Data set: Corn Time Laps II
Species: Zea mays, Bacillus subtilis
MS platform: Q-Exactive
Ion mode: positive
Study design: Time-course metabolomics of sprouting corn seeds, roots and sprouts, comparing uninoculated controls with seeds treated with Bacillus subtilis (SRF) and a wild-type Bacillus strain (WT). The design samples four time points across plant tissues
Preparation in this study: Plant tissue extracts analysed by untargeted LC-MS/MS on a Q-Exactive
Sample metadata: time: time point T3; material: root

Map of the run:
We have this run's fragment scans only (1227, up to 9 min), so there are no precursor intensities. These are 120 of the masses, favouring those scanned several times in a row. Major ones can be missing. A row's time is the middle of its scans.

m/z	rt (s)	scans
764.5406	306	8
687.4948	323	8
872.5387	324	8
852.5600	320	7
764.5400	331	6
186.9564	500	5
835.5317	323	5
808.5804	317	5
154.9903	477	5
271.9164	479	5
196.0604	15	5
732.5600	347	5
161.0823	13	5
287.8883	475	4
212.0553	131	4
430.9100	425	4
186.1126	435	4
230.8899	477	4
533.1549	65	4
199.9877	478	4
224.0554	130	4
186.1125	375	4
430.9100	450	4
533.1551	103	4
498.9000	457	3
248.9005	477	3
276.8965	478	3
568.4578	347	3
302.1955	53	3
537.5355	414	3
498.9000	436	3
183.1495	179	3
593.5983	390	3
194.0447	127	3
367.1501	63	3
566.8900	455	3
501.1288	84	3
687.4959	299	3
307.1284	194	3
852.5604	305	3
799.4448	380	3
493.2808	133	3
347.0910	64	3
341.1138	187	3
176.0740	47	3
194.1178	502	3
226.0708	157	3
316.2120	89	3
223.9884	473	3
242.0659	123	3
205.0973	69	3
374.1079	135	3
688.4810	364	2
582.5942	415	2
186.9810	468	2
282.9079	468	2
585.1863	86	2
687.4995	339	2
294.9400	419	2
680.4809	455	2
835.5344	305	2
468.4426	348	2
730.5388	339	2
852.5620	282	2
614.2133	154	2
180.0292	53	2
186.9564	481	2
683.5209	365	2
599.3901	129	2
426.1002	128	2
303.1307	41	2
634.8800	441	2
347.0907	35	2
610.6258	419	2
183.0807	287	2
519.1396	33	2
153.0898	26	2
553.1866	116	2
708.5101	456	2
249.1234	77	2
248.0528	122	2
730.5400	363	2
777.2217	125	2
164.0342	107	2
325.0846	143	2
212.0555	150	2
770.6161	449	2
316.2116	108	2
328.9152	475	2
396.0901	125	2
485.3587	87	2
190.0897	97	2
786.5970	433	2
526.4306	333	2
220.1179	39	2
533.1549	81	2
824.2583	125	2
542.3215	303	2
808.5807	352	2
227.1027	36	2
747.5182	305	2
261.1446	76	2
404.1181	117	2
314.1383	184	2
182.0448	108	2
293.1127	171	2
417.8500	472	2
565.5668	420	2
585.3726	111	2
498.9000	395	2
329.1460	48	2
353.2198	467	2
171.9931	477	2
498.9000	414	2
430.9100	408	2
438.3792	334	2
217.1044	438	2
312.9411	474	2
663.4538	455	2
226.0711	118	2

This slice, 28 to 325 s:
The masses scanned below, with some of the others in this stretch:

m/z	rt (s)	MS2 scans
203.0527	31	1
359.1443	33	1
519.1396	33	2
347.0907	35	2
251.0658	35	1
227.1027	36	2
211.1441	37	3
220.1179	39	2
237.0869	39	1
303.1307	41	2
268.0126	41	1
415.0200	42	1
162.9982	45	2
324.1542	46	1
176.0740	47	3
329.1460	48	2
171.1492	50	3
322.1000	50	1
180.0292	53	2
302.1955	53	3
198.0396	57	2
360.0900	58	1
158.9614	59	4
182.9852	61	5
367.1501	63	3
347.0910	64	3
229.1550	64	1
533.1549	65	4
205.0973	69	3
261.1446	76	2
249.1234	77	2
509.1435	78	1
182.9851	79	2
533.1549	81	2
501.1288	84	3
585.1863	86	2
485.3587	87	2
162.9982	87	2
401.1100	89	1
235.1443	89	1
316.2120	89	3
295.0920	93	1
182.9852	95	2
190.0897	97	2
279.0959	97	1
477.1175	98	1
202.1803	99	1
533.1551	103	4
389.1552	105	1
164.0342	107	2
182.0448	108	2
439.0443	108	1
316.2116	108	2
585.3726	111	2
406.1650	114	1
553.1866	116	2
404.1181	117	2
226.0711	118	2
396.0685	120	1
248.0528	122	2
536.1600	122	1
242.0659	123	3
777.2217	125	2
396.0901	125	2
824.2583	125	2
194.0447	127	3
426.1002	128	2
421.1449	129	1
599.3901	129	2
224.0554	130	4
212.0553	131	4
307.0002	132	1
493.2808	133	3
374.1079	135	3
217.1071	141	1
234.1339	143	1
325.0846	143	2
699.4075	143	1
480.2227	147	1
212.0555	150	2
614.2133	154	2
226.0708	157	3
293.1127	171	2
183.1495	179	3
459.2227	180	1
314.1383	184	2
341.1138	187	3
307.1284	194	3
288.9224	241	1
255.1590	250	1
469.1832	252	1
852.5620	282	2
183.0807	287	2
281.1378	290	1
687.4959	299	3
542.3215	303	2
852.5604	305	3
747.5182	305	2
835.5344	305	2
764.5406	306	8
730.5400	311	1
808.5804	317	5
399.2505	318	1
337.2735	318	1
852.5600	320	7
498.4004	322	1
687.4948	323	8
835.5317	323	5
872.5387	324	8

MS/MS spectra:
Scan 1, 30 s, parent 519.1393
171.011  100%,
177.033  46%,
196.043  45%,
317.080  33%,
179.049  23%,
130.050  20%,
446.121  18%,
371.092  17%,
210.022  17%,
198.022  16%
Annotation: C19H27N4O11S+; most likely C19H26N4O11S as [M+H]+. No structure assigned. Confidence 0.81.
Annotated peaks:
- 130.050 = C5H8NO3+
- 171.011 = C7H7O3S+
- 196.043 = C9H10NO2S+
- 198.022 = C8H8NO3S+
- 210.022 = C9H8NO3S+
- 317.080 = C12H17N2O6S+
- 371.092 = C15H19N2O7S+
- 446.121 = C17H24N3O9S+

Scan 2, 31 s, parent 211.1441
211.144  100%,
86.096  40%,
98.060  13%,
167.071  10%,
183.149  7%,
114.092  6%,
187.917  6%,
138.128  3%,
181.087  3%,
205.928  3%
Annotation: [M+H]+ of C11H18N2O2; a weak lead is Cyclo(proline-leucine), CC(C)CC1NC(=O)C2CCCN2C1=O or something close to it. Confidence 0.53.
Annotated peaks:
- 86.096 = C5H12N+
- 98.060 = C5H8NO+
- 114.092 = C6H12NO+
- 138.128 = C9H16N+
- 183.149 = C10H19N2O+
- 211.144 = precursor

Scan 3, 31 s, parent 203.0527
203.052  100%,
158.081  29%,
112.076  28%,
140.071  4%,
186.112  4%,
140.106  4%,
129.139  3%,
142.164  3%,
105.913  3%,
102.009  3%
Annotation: Formula: undetermined. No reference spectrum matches.

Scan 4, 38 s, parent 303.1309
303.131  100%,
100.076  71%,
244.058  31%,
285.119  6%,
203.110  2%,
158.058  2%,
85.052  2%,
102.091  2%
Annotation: Tentative composition C14H20N2NaO4+. This scan alone may not settle the call. Confidence 0.79.
Annotated peaks:
- 100.076 = C5H10NO+
- 244.058 = C11H11NNaO4+
- 303.131 = precursor

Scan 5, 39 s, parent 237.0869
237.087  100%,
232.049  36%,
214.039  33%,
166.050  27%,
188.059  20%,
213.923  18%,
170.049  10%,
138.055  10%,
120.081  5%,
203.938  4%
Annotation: The ion is C11H13N2O4+. This scan alone may not settle the call.

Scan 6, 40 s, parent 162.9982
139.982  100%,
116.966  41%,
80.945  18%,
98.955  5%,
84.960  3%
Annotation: Likely inorganic or metal-containing ion. Confidence 0.80.

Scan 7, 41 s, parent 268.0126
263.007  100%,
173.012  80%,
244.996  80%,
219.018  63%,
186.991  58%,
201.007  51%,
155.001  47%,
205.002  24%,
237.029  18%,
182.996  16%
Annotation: Likely metal adduct ion. Confidence 0.83.

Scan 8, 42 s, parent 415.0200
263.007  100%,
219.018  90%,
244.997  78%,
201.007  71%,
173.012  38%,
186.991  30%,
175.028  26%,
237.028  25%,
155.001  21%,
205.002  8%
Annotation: Likely metal adduct ion. Confidence 0.69.

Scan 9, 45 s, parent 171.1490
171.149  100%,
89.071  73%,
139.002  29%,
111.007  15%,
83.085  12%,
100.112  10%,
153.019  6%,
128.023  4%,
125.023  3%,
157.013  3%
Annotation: C9H19N2O+; most likely C9H18N2O as [M+H]+. No structure assigned. This scan alone may not settle the call. Confidence 0.89.
Annotated peaks:
- 83.085 = C6H11+
- 89.071 = C3H9N2O+
- 100.112 = C6H14N+
- 171.149 = precursor

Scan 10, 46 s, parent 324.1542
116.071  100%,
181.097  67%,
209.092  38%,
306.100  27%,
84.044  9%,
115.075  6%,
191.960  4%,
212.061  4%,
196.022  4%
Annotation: C15H22N3O5+; most likely C15H21N3O5 as [M+H]+. No structure assigned. Confidence 0.85.
Ranked candidates:
- O=C1CCC(C(=O)N2CCCC2C(=O)N2CCCC2C(=O)O)N1 as [M+H]+ (in silico), p=16%
- Glu-Pro-Pro, NC(CCC(=O)O)C(=O)N1CCCC1C(=O)N1CCCC1C(=O)O as [M+H-H2O]+, p=4%
- something else, p=80%
Annotated peaks:
- 84.044 = C4H6NO+
- 115.075 = C6H11O2+
- 116.071 = C5H10NO2+
- 181.097 = C9H13N2O2+
- 209.092 = C10H13N2O3+

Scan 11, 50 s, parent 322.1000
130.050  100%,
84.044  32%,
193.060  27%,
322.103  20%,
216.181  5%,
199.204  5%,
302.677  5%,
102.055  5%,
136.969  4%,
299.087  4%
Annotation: Small ions: 130.050 C5H8NO3+, 84.044 C4H6NO+. Commonly read as 84.044 (glutamate or glutamine fragment), though other structures fit. Formula: undetermined. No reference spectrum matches.

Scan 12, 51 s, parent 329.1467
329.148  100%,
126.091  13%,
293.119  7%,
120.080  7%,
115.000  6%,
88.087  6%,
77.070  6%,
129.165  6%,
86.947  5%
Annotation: C16H22N2NaO4+; most likely C16H22N2O4 as [M+Na]+. No structure assigned. Confidence 0.74.
Annotated peaks:
- 77.070 = C2H9N2O+
- 115.000 = C2H4NaO4+
- 120.080 = C8H10N+
- 126.091 = C7H12NO+
- 329.148 = precursor

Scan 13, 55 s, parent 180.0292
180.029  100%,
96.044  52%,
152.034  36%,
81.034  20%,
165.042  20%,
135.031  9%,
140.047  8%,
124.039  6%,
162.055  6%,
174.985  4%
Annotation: The ion is C8H6NO4+. This scan alone may not settle the call. Confidence 0.97.
Ranked candidates for C8H5NO4 [M+H]+:
- 7-hydroxy-4H-1,4-benzoxazine-2,3-dione, O=c1[nH]c2ccc(O)cc2oc1=O, p=26%
- something else, p=74%
Annotated peaks:
- 81.034 = C5H5O+
- 96.044 = C5H6NO+
- 124.039 = C6H6NO2+
- 135.031 = C7H5NO2+•
- 152.034 = C7H6NO3+
- 180.029 = precursor

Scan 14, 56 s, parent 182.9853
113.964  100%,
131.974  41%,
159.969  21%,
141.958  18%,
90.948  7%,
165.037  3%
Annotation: Likely inorganic or metal-containing ion. Confidence 0.80.

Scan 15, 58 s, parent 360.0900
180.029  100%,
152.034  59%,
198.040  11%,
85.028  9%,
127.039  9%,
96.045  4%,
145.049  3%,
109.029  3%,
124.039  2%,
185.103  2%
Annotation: Tentative formulas, best first: C18H18NO5S+ 0.67; C12H17F3NO8+ 0.32. The first would be C18H17NO5S as [M+H]+. Assuming C18H18NO5S+: fragments: 198.040 C8H8NO5+, 180.029 C8H6NO4+, 152.034 C7H6NO3+, 127.039 C6H7O3+, 85.028 C4H5O2+. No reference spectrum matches.

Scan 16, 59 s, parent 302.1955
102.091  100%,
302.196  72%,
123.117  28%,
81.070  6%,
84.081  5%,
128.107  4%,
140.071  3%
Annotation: Tentatively CC1(C)CC(OC(=O)CCC(=O)O)CC(C)(C)N1CCO (C15H27NO5, [M+H]+). Confidence 0.65.
Ranked candidates for C15H27NO5 [M+H]+:
- CC1(C)CC(OC(=O)CCC(=O)O)CC(C)(C)N1CCO, p=65%
- CC1(C)CC(O)CC(C)(C)N1CCOC(=O)CCC(=O)O, p=5%
- CCON1C(C)(C)CC(OC(=O)CCC(=O)O)CC1(C)C, p=4%
- CC(O)N1C(C)(C)CC(OC(=O)CCC(=O)O)CC1(C)C, p=3%
- something else, p=23%
Annotated peaks:
- 81.070 = C6H9+
- 84.081 = C5H10N+
- 102.091 = C5H12NO+
- 123.117 = C9H15+
- 128.107 = C7H14NO+
- 302.196 = precursor

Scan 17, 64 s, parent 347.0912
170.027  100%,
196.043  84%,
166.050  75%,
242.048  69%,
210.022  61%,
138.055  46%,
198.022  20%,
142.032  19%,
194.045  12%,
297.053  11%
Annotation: C13H19N2O7S+; most likely C13H18N2O7S as [M+H]+. No structure assigned. Confidence 0.86.
Annotated peaks:
- 138.055 = C7H8NO2+
- 142.032 = C6H8NOS+
- 166.050 = C8H8NO3+
- 170.027 = C7H8NO2S+
- 194.045 = C9H8NO4+
- 196.043 = C9H10NO2S+
- 198.022 = C8H8NO3S+
- 210.022 = C9H8NO3S+
- 242.048 = C10H12NO4S+
- 297.053 = C12H13N2O5S+

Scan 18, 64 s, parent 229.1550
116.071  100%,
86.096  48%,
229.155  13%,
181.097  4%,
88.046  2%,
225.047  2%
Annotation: [M+H]+ of C11H20N2O3; a weak lead is H-Ile-Pro-OH, CCC(C)C(N)C(=O)N1CCCC1C(=O)O or something close to it. Confidence 0.63.
Ranked candidates for C11H20N2O3 [M+H]+:
- H-Ile-Pro-OH, CCC(C)C(N)C(=O)N1CCCC1C(=O)O, p=28%
- Leucylproline, CC(C)CC(N)C(=O)N1CCCC1C(=O)O, p=11%
- something else, p=61%
Annotated peaks:
- 86.096 = C5H12N+
- 116.071 = C5H10NO2+
- 181.097 = C9H13N2O2+
- 229.155 = precursor

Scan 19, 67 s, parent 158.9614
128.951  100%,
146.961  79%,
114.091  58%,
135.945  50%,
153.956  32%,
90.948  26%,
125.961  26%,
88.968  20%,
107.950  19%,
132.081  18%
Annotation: Likely salt cluster ion. Confidence 0.80.

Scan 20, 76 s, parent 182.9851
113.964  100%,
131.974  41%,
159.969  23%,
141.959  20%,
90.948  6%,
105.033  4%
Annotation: Likely inorganic or metal-containing ion. Confidence 0.80.

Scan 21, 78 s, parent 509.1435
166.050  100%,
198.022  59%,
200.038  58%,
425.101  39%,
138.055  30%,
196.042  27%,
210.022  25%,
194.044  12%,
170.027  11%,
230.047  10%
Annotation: Tentative formulas, best first: C19H29N2O12S+ 0.10. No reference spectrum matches.

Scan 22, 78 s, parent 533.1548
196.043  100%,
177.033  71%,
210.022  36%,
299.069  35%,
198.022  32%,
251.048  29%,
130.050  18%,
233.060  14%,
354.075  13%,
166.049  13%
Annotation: C20H29N4O11S+; most likely C20H28N4O11S as [M+H]+. No structure assigned. Confidence 0.81. Likely class: Carboxylic acids and derivatives.
Annotated peaks:
- 130.050 = C5H8NO3+
- 166.049 = C8H8NO3+
- 196.043 = C9H10NO2S+
- 198.022 = C8H8NO3S+
- 210.022 = C9H8NO3S+
- 299.069 = C12H15N2O5S+
- 354.075 = C14H16N3O6S+

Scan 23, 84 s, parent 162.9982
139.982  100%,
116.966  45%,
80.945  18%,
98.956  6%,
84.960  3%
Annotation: Likely inorganic or metal-containing ion. Confidence 0.80.

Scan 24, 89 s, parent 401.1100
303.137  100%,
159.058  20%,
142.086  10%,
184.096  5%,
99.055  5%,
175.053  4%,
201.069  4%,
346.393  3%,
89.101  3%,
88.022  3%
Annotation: Tentative formulas, best first: C19H21N4O2S2+ 0.56. The first would be C19H20N4O2S2 as [M+H]+. Assuming C19H21N4O2S2+: assigned ions: 159.058 C6H11N2OS+, 142.086 C7H12NO2+, 99.055 C4H7N2O+. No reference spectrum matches.

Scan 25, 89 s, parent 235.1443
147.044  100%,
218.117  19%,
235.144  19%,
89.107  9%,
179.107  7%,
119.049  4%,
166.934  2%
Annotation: [M+H]+ of C13H18N2O2, probably Coumaroyl putrescin, NCCCCNC(=O)C=Cc1ccc(O)cc1. Confidence 0.88. Likely class: Cinnamic acids and derivatives.
Ranked candidates for C13H18N2O2 [M+H]+:
- Coumaroyl putrescin, NCCCCNC(=O)C=Cc1ccc(O)cc1, p=88%
- something else, p=12%
Annotated peaks:
- 89.107 = C4H13N2+ from *NCCCCN
- 119.049 = C8H7O+ from *C=Cc1ccc(O)cc1
- 147.044 = C9H7O2+ coumaroyl acylium
- 179.107 = C11H15O2+
- 218.117 = C13H16NO2+
- 235.144 = precursor

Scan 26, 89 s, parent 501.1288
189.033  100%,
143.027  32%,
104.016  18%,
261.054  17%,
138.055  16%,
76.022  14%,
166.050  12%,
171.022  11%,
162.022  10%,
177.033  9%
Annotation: Tentative composition C19H25N4O10S+. Confidence 0.64.
Annotated peaks:
- 76.022 = C2H6NS+
- 104.016 = C3H6NOS+
- 138.055 = C7H8NO2+
- 143.027 = C5H7N2OS+
- 162.022 = C5H8NO3S+
- 166.050 = C8H8NO3+

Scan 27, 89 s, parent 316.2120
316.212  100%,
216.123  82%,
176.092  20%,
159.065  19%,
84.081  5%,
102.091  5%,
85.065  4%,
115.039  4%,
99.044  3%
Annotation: Tentatively COC(=O)CCC(=O)OCCN1C(C)(C)CC(O)CC1(C)C (C16H29NO5, [M+H]+). Confidence 0.66.
Ranked candidates for C16H29NO5 [M+H]+:
- COC(=O)CCC(=O)OCCN1C(C)(C)CC(O)CC1(C)C, p=66%
- C=C(CC(=O)OC)OOCCN1C(C)(C)CC(O)CC1(C)C, p=6%
- COC(=O)CCC(=O)OCCN1C(C)(C)CCC(O)C1(C)C, p=3%
- something else, p=25%
Annotated peaks:
- 84.081 = C5H10N+
- 85.065 = C5H9O+
- 99.044 = C5H7O2+
- 102.091 = C5H12NO+
- 115.039 = C5H7O3+
- 159.065 = C7H11O4+
- 176.092 = C7H14NO4+
- 216.123 = C10H18NO4+
- 316.212 = precursor

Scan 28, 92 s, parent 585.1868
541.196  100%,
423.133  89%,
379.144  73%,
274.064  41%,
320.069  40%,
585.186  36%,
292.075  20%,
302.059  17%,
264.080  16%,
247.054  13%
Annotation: Losses from the precursor: CO2 to 541.196, C6H10O5 to 423.133. Tentative formulas, best first: C32H29N2O9+ 0.24. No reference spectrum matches.

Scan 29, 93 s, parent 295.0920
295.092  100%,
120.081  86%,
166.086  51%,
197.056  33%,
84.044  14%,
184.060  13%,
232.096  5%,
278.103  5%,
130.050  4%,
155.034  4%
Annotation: Tentative composition C13H15N2O6+. Confidence 0.65.
Annotated peaks:
- 84.044 = C4H6NO+
- 120.081 = C8H10N+
- 130.050 = C5H8NO3+
- 155.034 = C7H7O4+
- 166.086 = C9H12NO2+
- 184.060 = C8H10NO4+
- 197.056 = C8H9N2O4+
- 295.092 = precursor

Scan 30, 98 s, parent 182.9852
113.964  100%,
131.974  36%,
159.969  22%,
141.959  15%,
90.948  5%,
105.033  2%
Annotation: Likely inorganic or metal-containing ion. Confidence 0.80.

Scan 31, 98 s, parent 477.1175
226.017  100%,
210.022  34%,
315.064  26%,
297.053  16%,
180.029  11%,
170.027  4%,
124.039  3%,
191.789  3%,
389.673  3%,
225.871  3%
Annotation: C18H25N2O11S+; most likely C18H24N2O11S as [M+H]+. No structure assigned. Confidence 0.74.
Annotated peaks:
- 170.027 = C7H8NO2S+
- 180.029 = C8H6NO4+
- 210.022 = C9H8NO3S+
- 226.017 = C9H8NO4S+
- 297.053 = C12H13N2O5S+
- 315.064 = C12H15N2O6S+

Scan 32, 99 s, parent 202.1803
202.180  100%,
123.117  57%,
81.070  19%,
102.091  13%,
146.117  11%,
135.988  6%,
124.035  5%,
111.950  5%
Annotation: [M+H]+ of C11H23NO2, probably 4-Hydroxy-1-(2-hydroxyethyl)-2,2,6,6-tetramethylpiperidine, CC1(C)CC(O)CC(C)(C)N1CCO. Confidence 0.78.
Ranked candidates for C11H23NO2 [M+H]+:
- 4-Hydroxy-1-(2-hydroxyethyl)-2,2,6,6-tetramethylpiperidine, CC1(C)CC(O)CC(C)(C)N1CCO, p=78%
- 1-(1-hydroxyethyl)-2,2,6,6-tetramethylpiperidin-4-ol, CC(O)N1C(C)(C)CC(O)CC1(C)C, p=5%
- something else, p=17%
Annotated peaks:
- 81.070 = C6H9+
- 102.091 = C5H12NO+
- 123.117 = C9H15+
- 146.117 = C7H16NO2+
- 202.180 = precursor

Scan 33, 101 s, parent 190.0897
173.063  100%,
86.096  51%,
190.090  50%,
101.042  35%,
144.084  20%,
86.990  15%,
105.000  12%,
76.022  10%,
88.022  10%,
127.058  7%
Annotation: Tentatively 2-(2-methylpropyl)-1,3-thiazolidine-4-carboxylic acid, CC(C)CC1NC(C(=O)O)CS1 (C8H15NO2S, [M+H]+). Confidence 0.68.
Ranked candidates for C8H15NO2S [M+H]+:
- 2-(2-methylpropyl)-1,3-thiazolidine-4-carboxylic acid, CC(C)CC1NC(C(=O)O)CS1, p=68%
- 2-butan-2-yl-1,3-thiazolidine-4-carboxylic acid, CCC(C)C1NC(C(=O)O)CS1, p=5%
- something else, p=27%
Annotated peaks:
- 76.022 = C2H6NS+
- 86.096 = C5H12N+
- 86.990 = C3H3OS+
- 88.022 = C3H6NS+
- 101.042 = C5H9S+
- 105.000 = C3H5O2S+
- 127.058 = C7H11S+
- 144.084 = C7H14NS+
- 173.063 = C8H13O2S+
- 190.090 = precursor

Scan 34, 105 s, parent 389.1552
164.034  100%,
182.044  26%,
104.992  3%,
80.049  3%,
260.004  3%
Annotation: Tentative formulas, best first: C16H25N2O9+ 0.83. Assuming C16H25N2O9+: peaks explained: 182.044 C8H8NO4+, 164.034 C8H6NO3+. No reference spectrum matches.

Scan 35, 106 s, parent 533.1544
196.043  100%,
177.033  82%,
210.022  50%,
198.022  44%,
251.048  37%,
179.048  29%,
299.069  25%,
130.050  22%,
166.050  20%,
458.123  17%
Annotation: C20H29N4O11S+; most likely C20H28N4O11S as [M+H]+. No structure assigned. Confidence 0.81.
Annotated peaks:
- 130.050 = C5H8NO3+
- 166.050 = C8H8NO3+
- 196.043 = C9H10NO2S+
- 198.022 = C8H8NO3S+
- 210.022 = C9H8NO3S+
- 299.069 = C12H15N2O5S+
- 458.123 = C18H24N3O9S+

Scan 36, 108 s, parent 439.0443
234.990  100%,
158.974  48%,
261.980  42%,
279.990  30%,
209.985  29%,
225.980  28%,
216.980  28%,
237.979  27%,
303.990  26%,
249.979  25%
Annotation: Likely inorganic or metal-containing ion. Confidence 0.80.

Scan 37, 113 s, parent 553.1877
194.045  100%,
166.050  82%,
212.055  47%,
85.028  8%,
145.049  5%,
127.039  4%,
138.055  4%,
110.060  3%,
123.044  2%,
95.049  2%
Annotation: [M+NH4]+ of C21H29NO15; a weak lead is DIBOA dihexose, COc1ccc2c(c1)OC(OC1OC(CO)C(O)C(OC3OC(CO)C(O)C(O)C3O)C1O)C(=O)N2O or something close to it. Confidence 0.53.
Ranked candidates for C21H29NO15 [M+NH4]+:
- DIBOA dihexose, COc1ccc2c(c1)OC(OC1OC(CO)C(O)C(OC3OC(CO)C(O)C(O)C3O)C1O)C(=O)N2O, p=26%
- COc1ccc2c(c1)OC(OC1OC(CO)C(O)C(O)C1O)C(=O)N2OC1OC(CO)C(O)C(O)C1O, p=13%
- COc1ccc2c(c1)OC(OC1OC(COC3OC(CO)C(O)C(O)C3O)C(O)C(O)C1O)C(=O)N2O (in silico), p=5%
- COc1ccc2c(c1)OC(OC1OC(CO)C(OC3OC(CO)C(O)C(O)C3O)C(O)C1O)C(=O)N2O (in silico), p=3%
- DIMBOA + O-Hex-Hex, COc1ccc2c(c1)OC(OC1OC(CO)C(O)C(O)C1OC1OC(CO)C(O)C(O)C1O)C(=O)N2O (in silico), p=3%
- something else, p=50%
Annotated peaks:
- 85.028 = C4H5O2+
- 145.049 = C6H9O4+
- 166.050 = C8H8NO3+
- 194.045 = C9H8NO4+
- 212.055 = C9H10NO5+

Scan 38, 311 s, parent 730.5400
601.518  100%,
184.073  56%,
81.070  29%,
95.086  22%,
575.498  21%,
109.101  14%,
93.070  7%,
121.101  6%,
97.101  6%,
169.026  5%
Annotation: Fragments are those of a phosphatidylcholine. Mass fits PC 32:2, C40H76NO8P, as [M+H]+.
Annotated peaks:
- 81.070 = C6H9+
- 93.070 = C7H9+
- 95.086 = C7H11+
- 97.101 = C7H13+
- 109.101 = C8H13+
- 121.101 = C9H13+
- 169.026 = C4H10O5P+
- 184.073 = C5H15NO4P+
- 601.518 = C39H69O4+

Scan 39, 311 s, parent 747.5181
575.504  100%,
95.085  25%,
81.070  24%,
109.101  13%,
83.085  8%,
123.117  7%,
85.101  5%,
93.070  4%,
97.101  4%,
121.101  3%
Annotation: C40H76O10P+; most likely C40H75O10P as [M+H]+. No structure assigned. Confidence 0.95. Likely class: Glycerophospholipids.
Annotated peaks:
- 81.070 = C6H9+
- 83.085 = C6H11+
- 85.101 = C6H13+
- 95.085 = C7H11+
- 109.101 = C8H13+
- 123.117 = C9H15+
- 575.504 = C37H67O4+

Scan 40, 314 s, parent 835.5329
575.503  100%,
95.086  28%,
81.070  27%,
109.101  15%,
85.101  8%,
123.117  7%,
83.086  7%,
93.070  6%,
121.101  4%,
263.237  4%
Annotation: C43H80O13P+; most likely C43H79O13P as [M+H]+. No structure assigned. Confidence 0.99. Likely class: Glycerophospholipids.
Annotated peaks:
- 81.070 = C6H9+
- 83.086 = C6H11+
- 85.101 = C6H13+
- 93.070 = C7H9+
- 95.086 = C7H11+
- 109.101 = C8H13+
- 121.101 = C9H13+
- 123.117 = C9H15+
- 263.237 = C18H31O+
- 575.503 = C37H67O4+

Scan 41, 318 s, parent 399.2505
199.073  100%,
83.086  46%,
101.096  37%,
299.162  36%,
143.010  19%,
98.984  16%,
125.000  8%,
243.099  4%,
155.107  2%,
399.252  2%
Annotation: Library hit: Tri(butoxyethyl)phosphate; C18H39O7P; [M+H]+; CCCCOCCOP(=O)(OCCOCCCC)OCCOCCCC.
Annotated peaks:
- 83.086 = C6H11+
- 98.984 = H4O4P+
- 101.096 = C6H13O+ from *CCOCCCC
- 125.000 = C2H6O4P+
- 143.010 = C2H8O5P+
- 199.073 = C6H16O5P+
- 243.099 = C8H20O6P+
- 299.162 = C12H28O6P+ from *OP(=O)(OCCOCCCC)OCCOCCCC
- 399.252 = precursor

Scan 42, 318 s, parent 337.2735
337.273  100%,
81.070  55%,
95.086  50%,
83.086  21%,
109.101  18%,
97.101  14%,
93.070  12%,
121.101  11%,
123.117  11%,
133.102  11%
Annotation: The ion is C21H37O3+. Confidence 1.00.
Annotated peaks:
- 81.070 = C6H9+
- 83.086 = C6H11+
- 93.070 = C7H9+
- 95.086 = C7H11+
- 97.101 = C7H13+
- 109.101 = C8H13+
- 121.101 = C9H13+
- 123.117 = C9H15+
- 133.102 = C10H13+
- 337.273 = precursor

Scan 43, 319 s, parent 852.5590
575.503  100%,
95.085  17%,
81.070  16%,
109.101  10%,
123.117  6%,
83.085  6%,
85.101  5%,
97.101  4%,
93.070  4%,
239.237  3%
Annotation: Comes out with scan 40, and together they fit one molecule, C43H79O13P, as [M+H]+ there and [M+NH4]+ here. Level 3: PI 34:2 | C43H79O13P | [M+NH4]+.
Annotated peaks:
- 81.070 = C6H9+
- 83.085 = C6H11+
- 85.101 = C6H13+
- 95.085 = C7H11+
- 97.101 = C7H13+
- 109.101 = C8H13+
- 123.117 = C9H15+
- 575.503 = C37H67O4+

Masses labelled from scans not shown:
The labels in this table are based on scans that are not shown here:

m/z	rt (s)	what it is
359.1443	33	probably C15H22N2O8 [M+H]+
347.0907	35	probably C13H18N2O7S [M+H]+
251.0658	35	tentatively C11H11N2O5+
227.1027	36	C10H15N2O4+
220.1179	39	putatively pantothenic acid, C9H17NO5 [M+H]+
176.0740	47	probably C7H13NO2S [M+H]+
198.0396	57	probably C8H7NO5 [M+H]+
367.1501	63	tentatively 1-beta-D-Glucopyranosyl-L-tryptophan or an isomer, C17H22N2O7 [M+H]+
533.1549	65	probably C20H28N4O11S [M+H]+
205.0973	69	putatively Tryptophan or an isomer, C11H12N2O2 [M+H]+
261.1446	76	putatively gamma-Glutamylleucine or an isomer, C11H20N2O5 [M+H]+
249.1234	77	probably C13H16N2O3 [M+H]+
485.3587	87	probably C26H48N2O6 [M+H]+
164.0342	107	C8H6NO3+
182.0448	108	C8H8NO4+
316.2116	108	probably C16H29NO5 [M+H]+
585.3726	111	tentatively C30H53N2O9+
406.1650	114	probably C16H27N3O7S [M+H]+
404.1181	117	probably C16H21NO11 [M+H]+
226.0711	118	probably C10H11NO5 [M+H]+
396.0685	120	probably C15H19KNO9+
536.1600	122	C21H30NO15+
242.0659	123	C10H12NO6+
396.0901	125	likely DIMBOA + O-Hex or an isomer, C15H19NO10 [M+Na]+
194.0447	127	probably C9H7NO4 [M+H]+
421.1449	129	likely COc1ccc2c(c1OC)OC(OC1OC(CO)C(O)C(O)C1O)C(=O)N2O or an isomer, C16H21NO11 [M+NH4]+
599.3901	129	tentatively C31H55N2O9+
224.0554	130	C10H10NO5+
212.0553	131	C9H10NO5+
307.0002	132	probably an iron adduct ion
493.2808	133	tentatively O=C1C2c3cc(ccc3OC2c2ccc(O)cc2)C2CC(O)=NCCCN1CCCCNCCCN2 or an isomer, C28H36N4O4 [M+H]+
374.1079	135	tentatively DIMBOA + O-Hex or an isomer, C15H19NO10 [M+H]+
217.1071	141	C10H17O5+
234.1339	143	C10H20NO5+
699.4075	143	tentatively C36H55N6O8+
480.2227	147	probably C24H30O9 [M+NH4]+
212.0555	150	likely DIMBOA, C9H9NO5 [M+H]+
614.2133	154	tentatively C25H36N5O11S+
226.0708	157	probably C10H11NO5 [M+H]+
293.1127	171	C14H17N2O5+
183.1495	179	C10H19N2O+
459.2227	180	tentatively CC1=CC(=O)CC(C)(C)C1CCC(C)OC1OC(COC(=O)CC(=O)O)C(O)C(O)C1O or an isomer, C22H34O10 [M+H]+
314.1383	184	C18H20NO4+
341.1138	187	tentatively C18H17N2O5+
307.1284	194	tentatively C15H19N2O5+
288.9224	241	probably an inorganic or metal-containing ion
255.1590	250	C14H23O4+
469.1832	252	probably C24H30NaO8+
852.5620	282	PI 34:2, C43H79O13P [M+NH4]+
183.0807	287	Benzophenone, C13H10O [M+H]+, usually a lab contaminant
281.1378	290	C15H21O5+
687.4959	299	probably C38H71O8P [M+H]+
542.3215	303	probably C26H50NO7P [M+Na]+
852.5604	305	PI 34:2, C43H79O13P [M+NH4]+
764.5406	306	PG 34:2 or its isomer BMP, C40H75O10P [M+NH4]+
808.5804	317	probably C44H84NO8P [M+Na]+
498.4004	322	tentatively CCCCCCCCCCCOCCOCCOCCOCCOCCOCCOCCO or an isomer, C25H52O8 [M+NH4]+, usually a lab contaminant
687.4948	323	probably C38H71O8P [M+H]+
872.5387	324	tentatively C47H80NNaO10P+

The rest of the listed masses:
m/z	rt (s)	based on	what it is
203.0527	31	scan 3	unassigned
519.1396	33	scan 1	probably C19H26N4O11S [M+H]+
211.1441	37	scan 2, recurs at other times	tentatively Cyclo(proline-leucine) or an isomer, C11H18N2O2 [M+H]+ (perhaps background, or a peak's tail)
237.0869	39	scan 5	probably C11H13N2O4+
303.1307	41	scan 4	tentatively C14H20N2NaO4+
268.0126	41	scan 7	probably a metal adduct ion
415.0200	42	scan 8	probably a metal adduct ion
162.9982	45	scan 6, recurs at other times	probably an inorganic or metal-containing ion (perhaps background, or a peak's tail)
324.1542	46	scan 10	probably C15H21N3O5 [M+H]+
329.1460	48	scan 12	probably C16H22N2O4 [M+Na]+
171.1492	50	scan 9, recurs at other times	probably C9H18N2O [M+H]+ (perhaps background, or a peak's tail)
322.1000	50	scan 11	unassigned
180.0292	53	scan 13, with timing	probably [M+H-H2O]+ of the molecule that gives 198.0396 (C8H7NO5)
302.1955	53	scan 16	tentatively CC1(C)CC(OC(=O)CCC(=O)O)CC(C)(C)N1CCO, C15H27NO5 [M+H]+, usually a lab contaminant
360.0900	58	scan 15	unassigned
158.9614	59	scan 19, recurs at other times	probably a salt cluster ion (perhaps background, or a peak's tail)
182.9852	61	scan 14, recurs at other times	probably an inorganic or metal-containing ion (perhaps background, or a peak's tail)
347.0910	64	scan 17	probably C13H18N2O7S [M+H]+
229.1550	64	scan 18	tentatively H-Ile-Pro-OH or an isomer, C11H20N2O3 [M+H]+
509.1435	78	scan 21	unassigned
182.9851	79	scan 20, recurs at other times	probably an inorganic or metal-containing ion (perhaps background, or a peak's tail)
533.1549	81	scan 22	probably C20H28N4O11S [M+H]+
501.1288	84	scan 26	tentatively C19H25N4O10S+
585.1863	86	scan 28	unassigned
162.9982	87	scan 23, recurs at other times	probably an inorganic or metal-containing ion (perhaps background, or a peak's tail)
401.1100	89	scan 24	unassigned
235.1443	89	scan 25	likely Coumaroyl putrescin, C13H18N2O2 [M+H]+
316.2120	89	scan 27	tentatively COC(=O)CCC(=O)OCCN1C(C)(C)CC(O)CC1(C)C, C16H29NO5 [M+H]+, usually a lab contaminant
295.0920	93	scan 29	tentatively C13H15N2O6+
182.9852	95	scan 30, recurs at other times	probably an inorganic or metal-containing ion (perhaps background, or a peak's tail)
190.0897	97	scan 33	tentatively 2-(2-methylpropyl)-1,3-thiazolidine-4-carboxylic acid, C8H15NO2S [M+H]+
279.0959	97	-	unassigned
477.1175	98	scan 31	probably C18H24N2O11S [M+H]+
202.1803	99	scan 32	likely 4-Hydroxy-1-(2-hydroxyethyl)-2,2,6,6-tetramethylpiperidine, C11H23NO2 [M+H]+, usually a lab contaminant
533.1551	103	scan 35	probably C20H28N4O11S [M+H]+
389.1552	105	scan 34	unassigned
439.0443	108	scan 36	probably an inorganic or metal-containing ion
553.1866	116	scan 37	tentatively DIBOA dihexose or an isomer, C21H29NO15 [M+NH4]+
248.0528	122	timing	probably [M+Na]+ of the molecule that gives 226.0711 (C10H11NO5)
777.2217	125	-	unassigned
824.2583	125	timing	probably [2M+NH4]+ of the molecule that gives 421.1449 (C16H21NO11)
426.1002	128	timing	probably [M+Na]+ of the molecule that gives 421.1449 (C16H21NO11)
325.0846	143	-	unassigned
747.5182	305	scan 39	probably C40H75O10P [M+H]+
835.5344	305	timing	probably [M+H]+ of the molecule that gives 852.5604 (PI 34:2)
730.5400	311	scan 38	PC 32:2, C40H76NO8P [M+H]+
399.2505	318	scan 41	putatively Tri(butoxyethyl)phosphate, C18H39O7P [M+H]+, usually a lab contaminant
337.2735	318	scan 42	C21H37O3+
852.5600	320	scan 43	PI 34:2, C43H79O13P [M+NH4]+
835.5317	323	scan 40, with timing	probably [M+H]+ of the molecule that gives 852.5600 (PI 34:2)

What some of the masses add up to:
- At 57 s, 2 masses probably come from one molecule, C8H7NO5: 198.0396 [M+H]+ and 180.0292 [M+H-H2O]+.
- At 118 s, 2 masses probably come from one molecule, C10H11NO5: 226.0711 [M+H]+ and 248.0528 [M+Na]+.
- At 129 s, 3 masses probably come from one molecule, likely COc1ccc2c(c1OC)OC(OC1OC(CO)C(O)C(O)C1O)C(=O)N2O or an isomer (C16H21NO11): 421.1449 [M+NH4]+, 426.1002 [M+Na]+ and 824.2583 [2M+NH4]+.
- At 305 s, 2 masses probably come from one molecule, PI 34:2 (C43H79O13P): 852.5604 [M+NH4]+ and 835.5344 [M+H]+.
- At 320 s, 2 masses probably come from one molecule, PI 34:2 (C43H79O13P): 852.5600 [M+NH4]+ and 835.5317 [M+H]+.